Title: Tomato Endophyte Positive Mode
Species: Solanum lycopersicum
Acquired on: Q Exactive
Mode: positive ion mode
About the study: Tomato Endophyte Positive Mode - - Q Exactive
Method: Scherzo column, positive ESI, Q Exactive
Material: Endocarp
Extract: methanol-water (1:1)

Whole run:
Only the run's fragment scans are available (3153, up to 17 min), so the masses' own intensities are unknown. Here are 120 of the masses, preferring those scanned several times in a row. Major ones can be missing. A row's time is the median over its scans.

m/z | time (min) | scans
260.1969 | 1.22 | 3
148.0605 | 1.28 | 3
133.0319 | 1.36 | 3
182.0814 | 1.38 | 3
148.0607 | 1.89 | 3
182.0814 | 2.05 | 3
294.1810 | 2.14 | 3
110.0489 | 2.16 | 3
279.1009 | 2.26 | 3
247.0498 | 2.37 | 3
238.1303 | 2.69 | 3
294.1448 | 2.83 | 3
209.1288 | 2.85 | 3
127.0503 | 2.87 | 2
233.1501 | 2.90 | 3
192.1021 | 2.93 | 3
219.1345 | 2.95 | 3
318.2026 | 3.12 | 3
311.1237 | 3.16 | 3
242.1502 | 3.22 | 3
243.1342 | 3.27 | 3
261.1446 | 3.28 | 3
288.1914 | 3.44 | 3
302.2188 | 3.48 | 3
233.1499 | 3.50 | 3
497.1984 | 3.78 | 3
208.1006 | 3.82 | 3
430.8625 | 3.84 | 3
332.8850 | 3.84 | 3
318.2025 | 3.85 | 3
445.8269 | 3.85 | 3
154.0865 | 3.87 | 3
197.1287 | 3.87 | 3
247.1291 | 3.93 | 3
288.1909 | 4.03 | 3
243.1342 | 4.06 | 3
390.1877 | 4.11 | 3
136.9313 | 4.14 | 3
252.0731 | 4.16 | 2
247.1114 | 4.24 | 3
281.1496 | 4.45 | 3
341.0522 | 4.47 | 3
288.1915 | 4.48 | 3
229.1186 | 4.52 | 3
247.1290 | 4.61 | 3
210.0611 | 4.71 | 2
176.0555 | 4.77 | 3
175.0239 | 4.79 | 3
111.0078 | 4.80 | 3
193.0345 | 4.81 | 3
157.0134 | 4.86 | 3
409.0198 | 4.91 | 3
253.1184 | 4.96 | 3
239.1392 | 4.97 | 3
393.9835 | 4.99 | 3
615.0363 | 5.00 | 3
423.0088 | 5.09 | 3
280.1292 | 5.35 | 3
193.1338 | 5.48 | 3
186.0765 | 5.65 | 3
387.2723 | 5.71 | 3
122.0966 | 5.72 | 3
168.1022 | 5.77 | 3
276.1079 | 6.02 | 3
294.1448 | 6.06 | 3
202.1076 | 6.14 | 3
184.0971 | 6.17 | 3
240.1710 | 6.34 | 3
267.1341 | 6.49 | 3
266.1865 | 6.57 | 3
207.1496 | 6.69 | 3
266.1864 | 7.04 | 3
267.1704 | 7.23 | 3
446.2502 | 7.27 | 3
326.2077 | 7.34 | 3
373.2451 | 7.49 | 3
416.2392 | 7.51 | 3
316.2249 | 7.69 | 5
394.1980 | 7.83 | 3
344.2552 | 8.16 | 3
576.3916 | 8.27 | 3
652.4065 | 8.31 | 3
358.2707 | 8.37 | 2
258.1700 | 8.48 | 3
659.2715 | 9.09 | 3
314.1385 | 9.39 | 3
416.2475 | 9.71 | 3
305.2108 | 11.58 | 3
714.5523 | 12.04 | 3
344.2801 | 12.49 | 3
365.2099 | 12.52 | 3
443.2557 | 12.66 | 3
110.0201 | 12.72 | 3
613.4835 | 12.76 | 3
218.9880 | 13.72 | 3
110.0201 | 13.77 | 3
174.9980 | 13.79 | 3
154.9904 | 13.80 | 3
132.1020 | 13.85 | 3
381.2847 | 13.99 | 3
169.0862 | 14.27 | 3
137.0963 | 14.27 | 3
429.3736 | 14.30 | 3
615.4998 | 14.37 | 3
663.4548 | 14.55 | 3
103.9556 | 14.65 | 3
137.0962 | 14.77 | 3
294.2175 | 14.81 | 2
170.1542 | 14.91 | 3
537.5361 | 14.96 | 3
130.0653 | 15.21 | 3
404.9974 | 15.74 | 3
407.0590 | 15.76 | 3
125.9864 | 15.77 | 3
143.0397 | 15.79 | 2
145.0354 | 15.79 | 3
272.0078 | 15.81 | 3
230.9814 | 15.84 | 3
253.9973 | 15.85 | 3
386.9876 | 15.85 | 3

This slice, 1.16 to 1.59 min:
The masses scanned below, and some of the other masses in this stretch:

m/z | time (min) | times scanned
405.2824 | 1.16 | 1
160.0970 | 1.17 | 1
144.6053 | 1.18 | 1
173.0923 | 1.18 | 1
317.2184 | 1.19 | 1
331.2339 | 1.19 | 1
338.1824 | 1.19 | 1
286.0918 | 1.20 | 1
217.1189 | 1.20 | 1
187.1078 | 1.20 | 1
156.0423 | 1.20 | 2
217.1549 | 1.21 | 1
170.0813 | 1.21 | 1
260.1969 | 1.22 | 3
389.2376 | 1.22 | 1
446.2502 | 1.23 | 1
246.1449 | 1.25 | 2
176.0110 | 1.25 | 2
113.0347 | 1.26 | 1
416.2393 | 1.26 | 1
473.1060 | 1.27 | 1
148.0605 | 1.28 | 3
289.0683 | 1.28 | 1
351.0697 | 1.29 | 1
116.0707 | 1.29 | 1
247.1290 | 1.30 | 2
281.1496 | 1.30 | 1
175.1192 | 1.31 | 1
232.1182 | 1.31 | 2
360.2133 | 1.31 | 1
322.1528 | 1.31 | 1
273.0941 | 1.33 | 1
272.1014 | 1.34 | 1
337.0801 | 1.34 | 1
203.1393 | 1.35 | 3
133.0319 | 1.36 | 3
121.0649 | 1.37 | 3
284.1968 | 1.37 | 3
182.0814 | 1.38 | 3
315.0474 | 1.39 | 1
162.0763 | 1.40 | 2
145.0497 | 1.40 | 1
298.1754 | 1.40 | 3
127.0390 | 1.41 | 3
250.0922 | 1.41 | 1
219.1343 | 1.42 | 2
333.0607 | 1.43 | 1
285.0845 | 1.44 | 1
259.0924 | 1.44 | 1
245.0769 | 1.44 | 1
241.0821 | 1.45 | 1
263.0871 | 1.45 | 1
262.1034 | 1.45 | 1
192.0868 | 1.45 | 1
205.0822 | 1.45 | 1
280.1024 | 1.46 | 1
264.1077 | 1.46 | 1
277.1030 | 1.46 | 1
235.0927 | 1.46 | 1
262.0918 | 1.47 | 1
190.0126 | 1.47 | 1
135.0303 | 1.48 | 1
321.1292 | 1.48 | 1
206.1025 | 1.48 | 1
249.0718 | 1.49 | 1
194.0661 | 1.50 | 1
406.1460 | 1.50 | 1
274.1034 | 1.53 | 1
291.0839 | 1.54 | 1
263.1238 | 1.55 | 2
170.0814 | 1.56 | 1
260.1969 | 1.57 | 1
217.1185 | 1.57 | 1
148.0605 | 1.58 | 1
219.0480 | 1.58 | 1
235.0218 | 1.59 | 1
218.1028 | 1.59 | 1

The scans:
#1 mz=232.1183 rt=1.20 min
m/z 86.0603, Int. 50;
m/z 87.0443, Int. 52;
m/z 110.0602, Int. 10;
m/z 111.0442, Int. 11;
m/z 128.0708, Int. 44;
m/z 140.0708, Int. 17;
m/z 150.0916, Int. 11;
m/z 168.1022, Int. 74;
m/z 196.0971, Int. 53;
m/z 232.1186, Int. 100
C10H18NO5+; most likely C10H17NO5 as [M+H]+. No structure assigned.
Peaks:
  232.1186 C10H18NO5+ precursor
  196.0971 C10H14NO3+ loss of 2 H2O
  168.1022 C9H14NO2+ loss of CH2O2 + H2O
  150.0916 C9H12NO+
  140.0708 C7H10NO2+ loss of C3H8O3
  128.0708 C6H10NO2+
  111.0442 C6H7O2+
  110.0602 C6H8NO+
  87.0443 C4H7O2+
  86.0603 C4H8NO+

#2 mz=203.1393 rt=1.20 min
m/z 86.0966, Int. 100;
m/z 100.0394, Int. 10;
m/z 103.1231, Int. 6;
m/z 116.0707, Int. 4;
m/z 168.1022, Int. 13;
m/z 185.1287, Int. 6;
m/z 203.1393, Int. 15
Ion formula C9H19N2O3+; adduct and structure open.
Peaks:
  203.1393 C9H19N2O3+ precursor
  185.1287 C9H17N2O2+ loss of H2O
  168.1022 C9H14NO2+ loss of H2O + NH3
  116.0707 C5H10NO2+ loss of C4H9NO
  103.1231 C5H15N2+
  100.0394 C4H6NO2+
  86.0966 C5H12N+

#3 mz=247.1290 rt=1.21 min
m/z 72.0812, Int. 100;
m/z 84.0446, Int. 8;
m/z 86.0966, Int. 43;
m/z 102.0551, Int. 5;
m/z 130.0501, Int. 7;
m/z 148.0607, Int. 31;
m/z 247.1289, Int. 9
Level 3: C10H18N2O5 | [M+H]+ | Val-Glu or isomer | CC(C)C(N)C(=O)NC(CCC(=O)O)C(=O)O.
Peaks:
  247.1289 C10H19N2O5+ precursor
  148.0607 C5H10NO4+ loss of C5H9NO
  130.0501 C5H8NO3+
  102.0551 C4H8NO2+
  84.0446 C4H6NO+
  72.0812 C4H10N+

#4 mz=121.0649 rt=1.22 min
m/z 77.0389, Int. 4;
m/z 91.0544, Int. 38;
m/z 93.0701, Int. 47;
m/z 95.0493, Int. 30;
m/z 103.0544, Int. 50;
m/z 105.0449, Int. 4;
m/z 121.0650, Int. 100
Ion formula C8H9O+; adduct and structure open. Possibly formed in the source.
Peaks:
  121.0650 C8H9O+ precursor
  103.0544 C8H7+ loss of H2O
  95.0493 C6H7O+ loss of C2H2
  93.0701 C7H9+ loss of CO
  91.0544 C7H7+ loss of CH2O
  77.0389 C6H5+ loss of C2H4O

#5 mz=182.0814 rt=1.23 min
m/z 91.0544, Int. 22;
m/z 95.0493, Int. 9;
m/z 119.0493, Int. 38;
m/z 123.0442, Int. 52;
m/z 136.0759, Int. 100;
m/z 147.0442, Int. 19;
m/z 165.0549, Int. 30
Ion formula C9H12NO3+; adduct and structure open. Class: Carboxylic acids and derivatives.
Peaks:
  165.0549 C9H9O3+ loss of NH3
  147.0442 C9H7O2+ loss of H2O + NH3
  136.0759 C8H10NO+ loss of CH2O2
  123.0442 C7H7O2+ loss of C2H5NO
  119.0493 C8H7O+ loss of CH5NO2
  95.0493 C6H7O+ loss of C3H5NO2
  91.0544 C7H7+ loss of C2H5NO3

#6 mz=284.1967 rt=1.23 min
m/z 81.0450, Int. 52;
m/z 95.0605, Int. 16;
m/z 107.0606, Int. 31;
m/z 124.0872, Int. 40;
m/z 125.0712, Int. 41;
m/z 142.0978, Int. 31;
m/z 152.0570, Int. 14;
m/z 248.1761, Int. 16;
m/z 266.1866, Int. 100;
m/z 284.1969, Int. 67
Ion formula C14H26N3O3+; adduct and structure open.
Peaks:
  284.1969 C14H26N3O3+ precursor
  266.1866 C14H24N3O2+ loss of H2O
  248.1761 C14H22N3O+ loss of 2 H2O
  142.0978 C6H12N3O+
  125.0712 C6H9N2O+
  124.0872 C6H10N3+
  107.0606 C6H7N2+
  95.0605 C5H7N2+
  81.0450 C4H5N2+

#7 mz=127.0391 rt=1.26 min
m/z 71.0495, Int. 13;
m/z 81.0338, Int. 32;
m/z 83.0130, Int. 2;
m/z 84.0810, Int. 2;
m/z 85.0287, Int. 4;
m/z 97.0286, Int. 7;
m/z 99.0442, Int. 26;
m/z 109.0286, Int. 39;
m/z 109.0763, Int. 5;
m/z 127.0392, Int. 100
Level 3: related to the [M+H]+ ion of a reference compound, Cc1cc(O)c(C)o1, with +O -H2 (+13.9793 Da). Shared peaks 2, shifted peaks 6. That gives C6H6O3 ([M+H]+). Treat the relationship as a lead only.
Peaks:
  127.0392 C6H7O3+ precursor
  109.0286 C6H5O2+ loss of H2O
  99.0442 C5H7O2+ loss of CO
  85.0287 C4H5O2+ loss of C2H2O
  83.0130 C4H3O2+ loss of C2H4O
  81.0338 C5H5O+ loss of CH2O2
  71.0495 C4H7O+ loss of C2O2

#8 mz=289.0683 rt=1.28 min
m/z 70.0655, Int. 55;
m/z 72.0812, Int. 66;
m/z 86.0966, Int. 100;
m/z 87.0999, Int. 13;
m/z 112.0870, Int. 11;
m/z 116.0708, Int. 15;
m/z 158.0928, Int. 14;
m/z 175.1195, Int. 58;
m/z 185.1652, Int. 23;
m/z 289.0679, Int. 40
Small ions: 158.0928 C6H12N3O2+, 116.0708 C5H10NO2+, 112.0870 C5H10N3+, 86.0966 C5H12N+, 72.0812 C4H10N+, 70.0655 C4H8N+. No confident formula. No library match.

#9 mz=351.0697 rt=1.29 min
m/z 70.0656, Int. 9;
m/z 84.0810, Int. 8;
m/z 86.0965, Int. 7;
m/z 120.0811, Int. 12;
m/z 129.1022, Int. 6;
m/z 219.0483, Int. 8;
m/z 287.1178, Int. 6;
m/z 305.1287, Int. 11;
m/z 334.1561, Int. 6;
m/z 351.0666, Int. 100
Small ions: 120.0811 C8H10N+, 86.0965 C5H12N+, 84.0810 C5H10N+, 70.0656 C4H8N+. No confident formula. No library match.

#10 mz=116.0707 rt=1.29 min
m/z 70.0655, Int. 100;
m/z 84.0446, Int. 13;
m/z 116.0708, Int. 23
C5H10NO2+; most likely C5H9NO2 as [M+H]+. No structure assigned. Class: Carboxylic acids and derivatives.
Peaks:
  116.0708 C5H10NO2+ precursor
  84.0446 C4H6NO+ loss of CH4O
  70.0655 C4H8N+ loss of CH2O2
Possible structures for C5H9NO2 [M+H]+ (probability):
  Proline, O=C(O)C1CCCN1 0.17
  Allylglycine, C=CCC(N)C(=O)O 0.04
  not listed 0.79

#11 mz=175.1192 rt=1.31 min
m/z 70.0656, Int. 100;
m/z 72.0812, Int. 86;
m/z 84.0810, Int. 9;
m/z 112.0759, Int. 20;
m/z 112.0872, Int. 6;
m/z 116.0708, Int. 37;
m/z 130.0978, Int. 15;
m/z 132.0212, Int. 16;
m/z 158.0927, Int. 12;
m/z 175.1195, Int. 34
Level 3: C6H14N4O2 | [M+H]+ | Arginine or isomer | C(N)(CCCNC(=N)N)C(=O)O. (Organic acids and derivatives / Carboxylic acids and derivatives).
Peaks:
  175.1195 C6H15N4O2+ precursor
  158.0927 C6H12N3O2+ loss of NH3
  130.0978 C5H12N3O+ loss of CH3NO
  116.0708 C5H10NO2+ loss of CH5N3
  112.0872 C5H10N3+ loss of CH5NO2
  72.0812 C4H10N+
  70.0656 C4H8N+

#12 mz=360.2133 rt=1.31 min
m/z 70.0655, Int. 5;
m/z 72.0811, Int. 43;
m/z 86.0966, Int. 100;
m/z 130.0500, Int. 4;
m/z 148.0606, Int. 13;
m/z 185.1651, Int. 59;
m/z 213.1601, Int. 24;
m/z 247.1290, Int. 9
Tentatively Ile-Val-Glu, CCC(C)C(N)C(=O)NC(C(=O)NC(CCC(=O)O)C(=O)O)C(C)C or a related isomer (C16H29N3O6, [M+H]+). Class: Polypeptides.
Peaks:
  247.1290 C10H19N2O5+
  213.1601 C11H21N2O2+
  185.1651 C10H21N2O+
  148.0606 C5H10NO4+
  130.0500 C5H8NO3+
  86.0966 C5H12N+
  72.0811 C4H10N+
  70.0655 C4H8N+
Possible structures for C16H29N3O6 [M+H]+ (probability):
  Ile-Val-Glu, CCC(C)C(N)C(=O)NC(C(=O)NC(CCC(=O)O)C(=O)O)C(C)C 0.29
  Leu-Val-Glu, CC(C)CC(N)C(=O)NC(C(=O)NC(CCC(=O)O)C(=O)O)C(C)C 0.06
  Val-Ile-Glu, CCC(C)C(NC(=O)C(N)C(C)C)C(=O)NC(CCC(=O)O)C(=O)O 0.04
  not listed 0.61

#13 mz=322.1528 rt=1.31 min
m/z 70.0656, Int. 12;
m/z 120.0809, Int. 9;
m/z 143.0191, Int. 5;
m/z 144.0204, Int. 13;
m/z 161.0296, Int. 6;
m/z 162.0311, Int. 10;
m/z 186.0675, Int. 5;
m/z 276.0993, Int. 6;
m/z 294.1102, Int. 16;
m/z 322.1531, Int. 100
Small ions: 120.0809 C8H10N+, 70.0656 C4H8N+. No confident formula. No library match.

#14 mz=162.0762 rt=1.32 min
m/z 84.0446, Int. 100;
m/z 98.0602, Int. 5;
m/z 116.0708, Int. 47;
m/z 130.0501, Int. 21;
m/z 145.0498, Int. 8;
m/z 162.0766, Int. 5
C6H11NO4, seen as [M+H]+. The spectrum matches Glutamic acid gamma methyl ester, COC(=O)CCC(N)C(=O)O (MSI level 2). A positional isomer or stereoisomer could give the same spectrum.
Peaks:
  162.0766 C6H12NO4+ precursor
  145.0498 C6H9O4+ loss of NH3
  130.0501 C5H8NO3+ loss of CH4O
  116.0708 C5H10NO2+ loss of CH2O2
  98.0602 C5H8NO+ loss of CH2O2 + H2O
  84.0446 C4H6NO+ loss of C2H6O3

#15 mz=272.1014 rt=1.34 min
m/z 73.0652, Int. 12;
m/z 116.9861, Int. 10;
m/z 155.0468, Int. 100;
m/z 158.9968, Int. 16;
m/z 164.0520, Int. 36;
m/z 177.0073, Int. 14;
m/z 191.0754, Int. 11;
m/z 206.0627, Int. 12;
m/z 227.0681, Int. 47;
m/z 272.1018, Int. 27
Small ions: 73.0652 C4H9O+. No confident formula. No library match.

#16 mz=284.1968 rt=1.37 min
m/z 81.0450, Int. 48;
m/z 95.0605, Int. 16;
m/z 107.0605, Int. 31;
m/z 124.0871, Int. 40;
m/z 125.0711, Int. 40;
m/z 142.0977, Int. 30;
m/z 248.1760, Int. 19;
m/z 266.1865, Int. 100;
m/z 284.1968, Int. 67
C14H26N3O3+; most likely C14H25N3O3 as [M+H]+. No structure assigned.
Peaks:
  284.1968 C14H26N3O3+ precursor
  266.1865 C14H24N3O2+ loss of H2O
  248.1760 C14H22N3O+ loss of 2 H2O
  142.0977 C6H12N3O+
  125.0711 C6H9N2O+
  124.0871 C6H10N3+
  107.0605 C6H7N2+
  95.0605 C5H7N2+
  81.0450 C4H5N2+
Possible structures for C14H25N3O3 [M+H]+ (probability):
  CCCCCC(O)CC(=O)NC(CO)Cc1cnc[nH]1 (in silico) 0.07
  CCC(O)CCCCC(=O)NC(CO)Cc1cnc[nH]1 (in silico) 0.03
  O=C(CCCCCCCO)NC(CO)Cc1cnc[nH]1 (in silico) 0.03
  not listed 0.87

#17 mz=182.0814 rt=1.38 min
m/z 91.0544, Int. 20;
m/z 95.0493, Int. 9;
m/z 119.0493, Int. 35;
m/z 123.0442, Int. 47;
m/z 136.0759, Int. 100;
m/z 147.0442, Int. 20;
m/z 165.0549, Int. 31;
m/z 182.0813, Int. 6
Ion formula C9H12NO3+; adduct and structure open. Class: Carboxylic acids and derivatives.
Peaks:
  182.0813 C9H12NO3+ precursor
  165.0549 C9H9O3+ loss of NH3
  147.0442 C9H7O2+ loss of H2O + NH3
  136.0759 C8H10NO+ loss of CH2O2
  123.0442 C7H7O2+ loss of C2H5NO
  119.0493 C8H7O+ loss of CH5NO2
  95.0493 C6H7O+ loss of C3H5NO2
  91.0544 C7H7+ loss of C2H5NO3

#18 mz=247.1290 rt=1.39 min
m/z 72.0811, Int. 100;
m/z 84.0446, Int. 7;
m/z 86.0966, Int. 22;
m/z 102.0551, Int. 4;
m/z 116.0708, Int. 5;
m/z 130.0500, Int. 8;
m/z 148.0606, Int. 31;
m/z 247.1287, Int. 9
Putatively Val-Glu (C10H18N2O5, [M+H]+): CC(C)C(N)C(=O)NC(CCC(=O)O)C(=O)O.
Peaks:
  247.1287 C10H19N2O5+ precursor
  148.0606 C5H10NO4+ (*NC(CCC(=O)O)C(=O)O)
  130.0500 C5H8NO3+
  102.0551 C4H8NO2+
  84.0446 C4H6NO+
  72.0811 C4H10N+ valine immonium

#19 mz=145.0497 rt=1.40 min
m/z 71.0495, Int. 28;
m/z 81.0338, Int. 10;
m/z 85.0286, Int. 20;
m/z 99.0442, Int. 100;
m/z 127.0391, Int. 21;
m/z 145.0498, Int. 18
Ion formula C6H9O4+; adduct and structure open.
Peaks:
  145.0498 C6H9O4+ precursor
  127.0391 C6H7O3+ loss of H2O
  99.0442 C5H7O2+ loss of CH2O2
  85.0286 C4H5O2+ loss of C2H4O2
  81.0338 C5H5O+ loss of CH2O2 + H2O
  71.0495 C4H7O+ loss of C2H2O3

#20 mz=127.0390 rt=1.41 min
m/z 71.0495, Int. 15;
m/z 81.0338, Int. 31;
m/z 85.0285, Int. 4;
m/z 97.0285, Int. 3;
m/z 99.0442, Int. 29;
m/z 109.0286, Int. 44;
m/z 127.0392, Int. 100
Ion formula C6H7O3+; adduct and structure open.
Peaks:
  127.0392 C6H7O3+ precursor
  109.0286 C6H5O2+ loss of H2O
  99.0442 C5H7O2+ loss of CO
  97.0285 C5H5O2+ loss of CH2O
  85.0285 C4H5O2+ loss of C2H2O
  81.0338 C5H5O+ loss of CH2O2
  71.0495 C4H7O+ loss of C2O2

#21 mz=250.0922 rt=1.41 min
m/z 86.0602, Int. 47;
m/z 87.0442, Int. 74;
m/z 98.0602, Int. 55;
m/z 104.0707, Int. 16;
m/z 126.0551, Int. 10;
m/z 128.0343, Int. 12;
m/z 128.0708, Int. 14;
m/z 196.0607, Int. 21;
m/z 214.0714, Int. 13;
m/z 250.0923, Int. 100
C9H16NO7+; most likely C9H15NO7 as [M+H]+. No structure assigned.
Peaks:
  250.0923 C9H16NO7+ precursor
  214.0714 C9H12NO5+ loss of 2 H2O
  196.0607 C9H10NO4+ loss of 3 H2O
  128.0708 C6H10NO2+
  128.0343 C5H6NO3+
  126.0551 C6H8NO2+
  104.0707 C4H10NO2+
  98.0602 C5H8NO+
  87.0442 C4H7O2+
  86.0602 C4H8NO+

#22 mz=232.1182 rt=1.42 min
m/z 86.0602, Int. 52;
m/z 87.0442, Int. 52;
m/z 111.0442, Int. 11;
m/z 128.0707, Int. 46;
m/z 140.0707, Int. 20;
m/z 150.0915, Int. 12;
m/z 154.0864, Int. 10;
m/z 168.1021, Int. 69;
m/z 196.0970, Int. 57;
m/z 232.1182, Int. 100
C10H18NO5+; most likely C10H17NO5 as [M+H]+. No structure assigned.
Peaks:
  232.1182 C10H18NO5+ precursor
  196.0970 C10H14NO3+ loss of 2 H2O
  168.1021 C9H14NO2+ loss of CH2O2 + H2O
  154.0864 C8H12NO2+ loss of C2H6O3
  150.0915 C9H12NO+
  140.0707 C7H10NO2+ loss of C3H8O3
  128.0707 C6H10NO2+
  111.0442 C6H7O2+
  87.0442 C4H7O2+
  86.0602 C4H8NO+

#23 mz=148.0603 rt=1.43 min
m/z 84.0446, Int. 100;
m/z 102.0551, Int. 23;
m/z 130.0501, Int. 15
Ion formula C5H10NO4+; adduct and structure open. Class: Carboxylic acids and derivatives. Possibly formed in the source.
Peaks:
  130.0501 C5H8NO3+ loss of H2O
  102.0551 C4H8NO2+ loss of CH2O2
  84.0446 C4H6NO+ loss of CH2O2 + H2O

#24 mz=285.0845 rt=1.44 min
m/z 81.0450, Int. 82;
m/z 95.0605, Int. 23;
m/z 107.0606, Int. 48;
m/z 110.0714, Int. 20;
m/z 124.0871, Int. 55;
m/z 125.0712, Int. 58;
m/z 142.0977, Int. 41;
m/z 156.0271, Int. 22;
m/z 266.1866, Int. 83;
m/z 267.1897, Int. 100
Tentative composition C10H18KN2O5+. Another ion of the same compound would help confirm this.

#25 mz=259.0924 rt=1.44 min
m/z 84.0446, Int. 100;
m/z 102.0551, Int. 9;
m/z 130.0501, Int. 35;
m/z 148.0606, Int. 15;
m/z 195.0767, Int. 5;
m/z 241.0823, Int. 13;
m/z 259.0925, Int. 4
Ion formula C10H15N2O6+; adduct and structure open. Class: Carboxylic acids and derivatives.
Peaks:
  259.0925 C10H15N2O6+ precursor
  241.0823 C10H13N2O5+ loss of H2O
  195.0767 C9H11N2O3+ loss of CH2O2 + H2O
  148.0606 C5H10NO4+
  130.0501 C5H8NO3+
  102.0551 C4H8NO2+
  84.0446 C4H6NO+

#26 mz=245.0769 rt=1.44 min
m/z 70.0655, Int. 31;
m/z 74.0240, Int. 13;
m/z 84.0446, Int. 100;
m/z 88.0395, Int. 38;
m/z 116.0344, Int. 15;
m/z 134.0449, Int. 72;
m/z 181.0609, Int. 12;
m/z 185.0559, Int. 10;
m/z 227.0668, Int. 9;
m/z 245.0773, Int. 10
Ion formula C9H13N2O6+; adduct and structure open.
Peaks:
  245.0773 C9H13N2O6+ precursor
  227.0668 C9H11N2O5+ loss of H2O
  185.0559 C7H9N2O4+ loss of C2H4O2
  181.0609 C8H9N2O3+ loss of CH2O2 + H2O
  134.0449 C4H8NO4+
  116.0344 C4H6NO3+
  88.0395 C3H6NO2+
  84.0446 C4H6NO+
  74.0240 C2H4NO2+
  70.0655 C4H8N+

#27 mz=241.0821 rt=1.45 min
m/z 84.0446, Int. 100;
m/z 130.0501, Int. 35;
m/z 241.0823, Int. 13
Ion formula C10H13N2O5+; adduct and structure open. Class: Carboxylic acids and derivatives.
Peaks:
  241.0823 C10H13N2O5+ precursor
  130.0501 C5H8NO3+
  84.0446 C4H6NO+

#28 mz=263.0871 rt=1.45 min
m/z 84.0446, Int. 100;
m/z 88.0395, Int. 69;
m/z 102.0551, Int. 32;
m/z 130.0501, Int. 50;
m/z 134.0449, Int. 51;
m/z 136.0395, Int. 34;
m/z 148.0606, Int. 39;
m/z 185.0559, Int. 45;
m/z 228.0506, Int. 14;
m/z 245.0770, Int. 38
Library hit: Asp-Glu; C9H14N2O7; [M+H]+; OC(=O)C(CCC(=O)O)NC(=O)C(N)CC(=O)O.
Peaks:
  245.0770 C9H13N2O6+ loss of H2O
  228.0506 C9H10NO6+ loss of H2O + NH3
  185.0559 C7H9N2O4+ loss of C2H6O3
  148.0606 C5H10NO4+ (*NC(CCC(=O)O)C(=O)O)
  136.0395 C7H6NO2+
  130.0501 C5H8NO3+
  102.0551 C4H8NO2+
  88.0395 C3H6NO2+
  84.0446 C4H6NO+

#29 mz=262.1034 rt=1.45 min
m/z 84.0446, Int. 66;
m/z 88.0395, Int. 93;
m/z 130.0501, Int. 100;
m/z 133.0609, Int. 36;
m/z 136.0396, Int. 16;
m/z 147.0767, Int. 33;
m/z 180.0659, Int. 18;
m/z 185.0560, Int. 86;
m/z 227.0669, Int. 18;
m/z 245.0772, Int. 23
C9H16N3O6+; most likely C9H15N3O6 as [M+H]+. No structure assigned.
Peaks:
  245.0772 C9H13N2O6+ loss of NH3
  227.0669 C9H11N2O5+ loss of H2O + NH3
  185.0560 C7H9N2O4+ loss of C2H7NO2
  147.0767 C5H11N2O3+
  136.0396 C7H6NO2+
  133.0609 C4H9N2O3+
  130.0501 C5H8NO3+
  88.0395 C3H6NO2+
  84.0446 C4H6NO+
Possible structures for C9H15N3O6 [M+H]+ (probability):
  NC(=O)CCC(NC(=O)CC(N)C(=O)O)C(=O)O 0.27
  aspartylglutamine, NC(=O)CCC(NC(=O)C(N)CC(=O)O)C(=O)O 0.12
  gamma-Glutamylasparagine, NC(=O)CC(NC(=O)CCC(N)C(=O)O)C(=O)O 0.06
  not listed 0.55

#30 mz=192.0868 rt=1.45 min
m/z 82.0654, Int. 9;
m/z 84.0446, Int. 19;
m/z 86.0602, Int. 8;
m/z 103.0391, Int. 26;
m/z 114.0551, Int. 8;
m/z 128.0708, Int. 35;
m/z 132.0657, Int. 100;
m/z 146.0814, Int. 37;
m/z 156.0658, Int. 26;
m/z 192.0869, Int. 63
C7H14NO5+; most likely C7H13NO5 as [M+H]+. No structure assigned. Class: Carboxylic acids and derivatives.
Peaks:
  192.0869 C7H14NO5+ precursor
  156.0658 C7H10NO3+ loss of 2 H2O
  146.0814 C6H12NO3+ loss of CH2O2
  132.0657 C5H10NO3+ loss of C2H4O2
  128.0708 C6H10NO2+ loss of CH2O2 + H2O
  114.0551 C5H8NO2+ loss of C2H6O3
  103.0391 C4H7O3+ loss of C3H7NO2
  86.0602 C4H8NO+
  84.0446 C4H6NO+
  82.0654 C5H8N+
Possible structures for C7H13NO5 [M+H]+ (probability):
  CC(NC(C(=O)O)C(C)O)C(=O)O 0.08
  2-(2-carboxyethylamino)-3-hydroxybutanoic acid, CC(O)C(NCCC(=O)O)C(=O)O 0.04
  CC(CC(=O)O)NC(CO)C(=O)O 0.04
  2-(2-hydroxypropylamino)butanedioic acid, CC(O)CNC(CC(=O)O)C(=O)O 0.04
  not listed 0.80

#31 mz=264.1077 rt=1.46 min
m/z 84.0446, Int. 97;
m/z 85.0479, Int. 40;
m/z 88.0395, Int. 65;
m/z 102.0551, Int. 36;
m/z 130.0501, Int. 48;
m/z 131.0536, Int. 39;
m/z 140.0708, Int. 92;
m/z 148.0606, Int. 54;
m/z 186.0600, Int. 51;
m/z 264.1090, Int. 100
Tentative composition C10H18NO7+. Class: Carboxylic acids and derivatives.
Peaks:
  264.1090 C10H18NO7+ precursor
  148.0606 C5H10NO4+
  140.0708 C7H10NO2+
  130.0501 C5H8NO3+
  102.0551 C4H8NO2+
  88.0395 C3H6NO2+
  84.0446 C4H6NO+

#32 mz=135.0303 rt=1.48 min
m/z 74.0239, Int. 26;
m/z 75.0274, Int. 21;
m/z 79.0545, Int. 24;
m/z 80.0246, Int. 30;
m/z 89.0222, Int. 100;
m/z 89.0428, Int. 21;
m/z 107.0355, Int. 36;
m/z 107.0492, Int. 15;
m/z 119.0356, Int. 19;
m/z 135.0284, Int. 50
Tentative composition C5H3N4O+. Another ion of the same compound would help confirm this.

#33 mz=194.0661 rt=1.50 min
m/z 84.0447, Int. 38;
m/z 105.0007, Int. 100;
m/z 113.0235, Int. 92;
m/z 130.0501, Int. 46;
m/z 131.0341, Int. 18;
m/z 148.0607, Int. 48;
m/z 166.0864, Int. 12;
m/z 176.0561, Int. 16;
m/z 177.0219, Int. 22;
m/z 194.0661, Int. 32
C6H12NO6+; most likely C6H11NO6 as [M+H]+. No structure assigned.
Peaks:
  194.0661 C6H12NO6+ precursor
  176.0561 C6H10NO5+ loss of H2O
  148.0607 C5H10NO4+ loss of CH2O2
  131.0341 C5H7O4+ loss of CH5NO2
  130.0501 C5H8NO3+ loss of CH2O2 + H2O
  113.0235 C5H5O3+
  84.0447 C4H6NO+
Possible structures for C6H11NO6 [M+H]+ (probability):
  Glucuronamide, NC(=O)C1OC(O)C(O)C(O)C1O 0.25
  2-amino-2-deoxy-alpha-l-altropyranuronic acid, NC1C(O)OC(C(=O)O)C(O)C1O 0.10
  not listed 0.65

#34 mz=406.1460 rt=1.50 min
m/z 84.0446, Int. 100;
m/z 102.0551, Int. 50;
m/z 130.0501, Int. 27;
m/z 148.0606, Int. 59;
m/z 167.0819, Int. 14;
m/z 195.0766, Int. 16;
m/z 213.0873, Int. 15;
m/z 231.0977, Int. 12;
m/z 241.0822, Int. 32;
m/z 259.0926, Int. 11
Likely H-Glu-Glu-Glu-OH, NC(CCC(=O)O)C(=O)NC(CCC(=O)O)C(=O)NC(CCC(=O)O)C(=O)O or a close isomer (C15H23N3O10, [M+H]+).
Peaks:
  259.0926 C10H15N2O6+
  241.0822 C10H13N2O5+
  231.0977 C9H15N2O5+
  213.0873 C9H13N2O4+
  195.0766 C9H11N2O3+
  167.0819 C8H11N2O2+
  148.0606 C5H10NO4+
  130.0501 C5H8NO3+
  102.0551 C4H8NO2+
  84.0446 C4H6NO+

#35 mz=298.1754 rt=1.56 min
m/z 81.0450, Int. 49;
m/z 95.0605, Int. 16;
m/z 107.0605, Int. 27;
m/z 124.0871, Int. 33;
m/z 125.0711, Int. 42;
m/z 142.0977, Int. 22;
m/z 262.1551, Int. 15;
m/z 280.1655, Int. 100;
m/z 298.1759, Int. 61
C14H24N3O4+; most likely C14H23N3O4 as [M+H]+. No structure assigned.
Peaks:
  298.1759 C14H24N3O4+ precursor
  280.1655 C14H22N3O3+ loss of H2O
  262.1551 C14H20N3O2+ loss of 2 H2O
  142.0977 C6H12N3O+
  125.0711 C6H9N2O+
  124.0871 C6H10N3+
  107.0605 C6H7N2+
  95.0605 C5H7N2+
  81.0450 C4H5N2+
Possible structures for C14H23N3O4 [M+H]+ (probability):
  O=C(O)CCCCCCC(=O)NC(CO)Cc1cnc[nH]1 (in silico) 0.17
  not listed 0.83

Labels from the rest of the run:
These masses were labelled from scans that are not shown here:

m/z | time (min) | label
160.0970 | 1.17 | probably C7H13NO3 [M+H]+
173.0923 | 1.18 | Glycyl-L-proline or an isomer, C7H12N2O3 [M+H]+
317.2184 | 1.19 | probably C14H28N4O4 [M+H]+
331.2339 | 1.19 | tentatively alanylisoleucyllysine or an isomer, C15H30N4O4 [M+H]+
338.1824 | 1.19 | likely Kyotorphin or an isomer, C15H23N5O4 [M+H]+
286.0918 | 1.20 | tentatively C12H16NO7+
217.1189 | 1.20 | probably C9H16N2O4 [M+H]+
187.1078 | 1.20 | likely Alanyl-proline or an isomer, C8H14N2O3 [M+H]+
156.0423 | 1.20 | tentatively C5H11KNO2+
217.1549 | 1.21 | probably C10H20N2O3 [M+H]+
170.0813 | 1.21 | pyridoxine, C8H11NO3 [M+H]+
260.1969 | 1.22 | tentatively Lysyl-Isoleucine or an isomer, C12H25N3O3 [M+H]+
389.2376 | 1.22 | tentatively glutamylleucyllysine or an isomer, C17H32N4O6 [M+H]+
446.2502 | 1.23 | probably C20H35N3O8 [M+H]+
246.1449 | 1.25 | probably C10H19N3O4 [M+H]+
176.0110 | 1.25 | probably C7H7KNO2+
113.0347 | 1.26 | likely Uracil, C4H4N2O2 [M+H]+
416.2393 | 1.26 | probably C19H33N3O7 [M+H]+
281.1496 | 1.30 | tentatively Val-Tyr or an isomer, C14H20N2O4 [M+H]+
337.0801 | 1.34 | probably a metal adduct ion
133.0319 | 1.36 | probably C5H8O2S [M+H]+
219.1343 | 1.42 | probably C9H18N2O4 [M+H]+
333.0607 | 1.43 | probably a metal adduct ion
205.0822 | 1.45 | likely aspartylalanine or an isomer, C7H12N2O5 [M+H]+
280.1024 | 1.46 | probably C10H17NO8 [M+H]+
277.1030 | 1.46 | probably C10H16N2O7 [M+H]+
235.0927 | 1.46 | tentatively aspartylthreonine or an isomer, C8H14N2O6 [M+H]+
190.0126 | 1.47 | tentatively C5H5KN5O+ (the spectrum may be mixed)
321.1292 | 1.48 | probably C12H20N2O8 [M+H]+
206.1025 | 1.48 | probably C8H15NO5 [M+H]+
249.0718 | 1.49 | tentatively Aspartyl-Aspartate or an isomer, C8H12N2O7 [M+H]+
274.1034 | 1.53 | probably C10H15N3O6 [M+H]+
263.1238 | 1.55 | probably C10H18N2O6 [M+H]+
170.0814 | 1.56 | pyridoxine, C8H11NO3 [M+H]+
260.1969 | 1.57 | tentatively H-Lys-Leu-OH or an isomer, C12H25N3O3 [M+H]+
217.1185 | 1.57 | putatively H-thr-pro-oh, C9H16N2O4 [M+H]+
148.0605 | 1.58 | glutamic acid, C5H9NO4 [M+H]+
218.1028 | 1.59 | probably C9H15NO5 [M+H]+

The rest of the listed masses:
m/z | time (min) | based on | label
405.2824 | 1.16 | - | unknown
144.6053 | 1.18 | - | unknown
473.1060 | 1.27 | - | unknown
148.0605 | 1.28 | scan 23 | C5H10NO4+
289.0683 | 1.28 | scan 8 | unknown
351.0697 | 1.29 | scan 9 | unknown
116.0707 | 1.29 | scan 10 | probably C5H9NO2 [M+H]+
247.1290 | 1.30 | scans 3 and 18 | putatively Val-Glu, C10H18N2O5 [M+H]+
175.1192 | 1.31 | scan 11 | tentatively Arginine or an isomer, C6H14N4O2 [M+H]+
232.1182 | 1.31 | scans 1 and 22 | probably C10H17NO5 [M+H]+
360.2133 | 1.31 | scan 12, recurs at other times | tentatively Ile-Val-Glu or an isomer, C16H29N3O6 [M+H]+ (perhaps background, or a peak's tail)
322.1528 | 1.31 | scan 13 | unknown
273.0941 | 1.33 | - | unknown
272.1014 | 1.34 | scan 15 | unknown
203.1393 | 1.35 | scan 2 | C9H19N2O3+
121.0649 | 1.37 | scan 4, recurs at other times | C8H9O+ (perhaps background, or a peak's tail)
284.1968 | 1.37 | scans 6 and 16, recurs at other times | probably C14H25N3O3 [M+H]+ (perhaps background, or a peak's tail)
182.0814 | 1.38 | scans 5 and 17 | C9H12NO3+
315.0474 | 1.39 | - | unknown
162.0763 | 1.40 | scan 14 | putatively Glutamic acid gamma methyl ester, C6H11NO4 [M+H]+
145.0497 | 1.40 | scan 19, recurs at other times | C6H9O4+ (perhaps background, or a peak's tail)
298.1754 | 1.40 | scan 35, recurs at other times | probably C14H23N3O4 [M+H]+ (perhaps background, or a peak's tail)
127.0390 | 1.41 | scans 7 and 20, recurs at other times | probably C6H6O3 [M+H]+ (perhaps background, or a peak's tail)
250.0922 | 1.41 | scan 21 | probably C9H15NO7 [M+H]+
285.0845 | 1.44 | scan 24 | tentatively C10H18KN2O5+
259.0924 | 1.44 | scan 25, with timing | probably [M+H-H2O]+ of the molecule that gives 277.1030 (C10H16N2O7)
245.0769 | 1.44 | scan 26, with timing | probably [M+H-H2O]+ of the molecule that gives 263.0871 (putatively Asp-Glu)
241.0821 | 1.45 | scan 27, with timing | probably [M+H-2H2O]+ of the molecule that gives 277.1030 (C10H16N2O7)
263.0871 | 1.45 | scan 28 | putatively Asp-Glu, C9H14N2O7 [M+H]+
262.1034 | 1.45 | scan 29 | probably C9H15N3O6 [M+H]+
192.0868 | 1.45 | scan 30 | probably C7H13NO5 [M+H]+
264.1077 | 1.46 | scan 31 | tentatively C10H18NO7+
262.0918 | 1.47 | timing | probably [M+H-H2O]+ of the molecule that gives 280.1024 (C10H17NO8)
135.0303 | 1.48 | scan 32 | tentatively C5H3N4O+
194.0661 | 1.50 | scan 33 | probably C6H11NO6 [M+H]+
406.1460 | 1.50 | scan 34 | likely H-Glu-Glu-Glu-OH or an isomer, C15H23N3O10 [M+H]+
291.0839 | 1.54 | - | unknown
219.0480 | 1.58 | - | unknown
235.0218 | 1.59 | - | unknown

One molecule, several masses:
- At 1.45 min, 2 masses probably come from one molecule, putatively Asp-Glu (C9H14N2O7): 263.0871 [M+H]+ and 245.0769 [M+H-H2O]+.
- At 1.46 min, 2 masses probably come from one molecule, C10H17NO8: 280.1024 [M+H]+ and 262.0918 [M+H-H2O]+.
- At 1.46 min, 3 masses probably come from one molecule, C10H16N2O7: 277.1030 [M+H]+, 259.0924 [M+H-H2O]+ and 241.0821 [M+H-2H2O]+.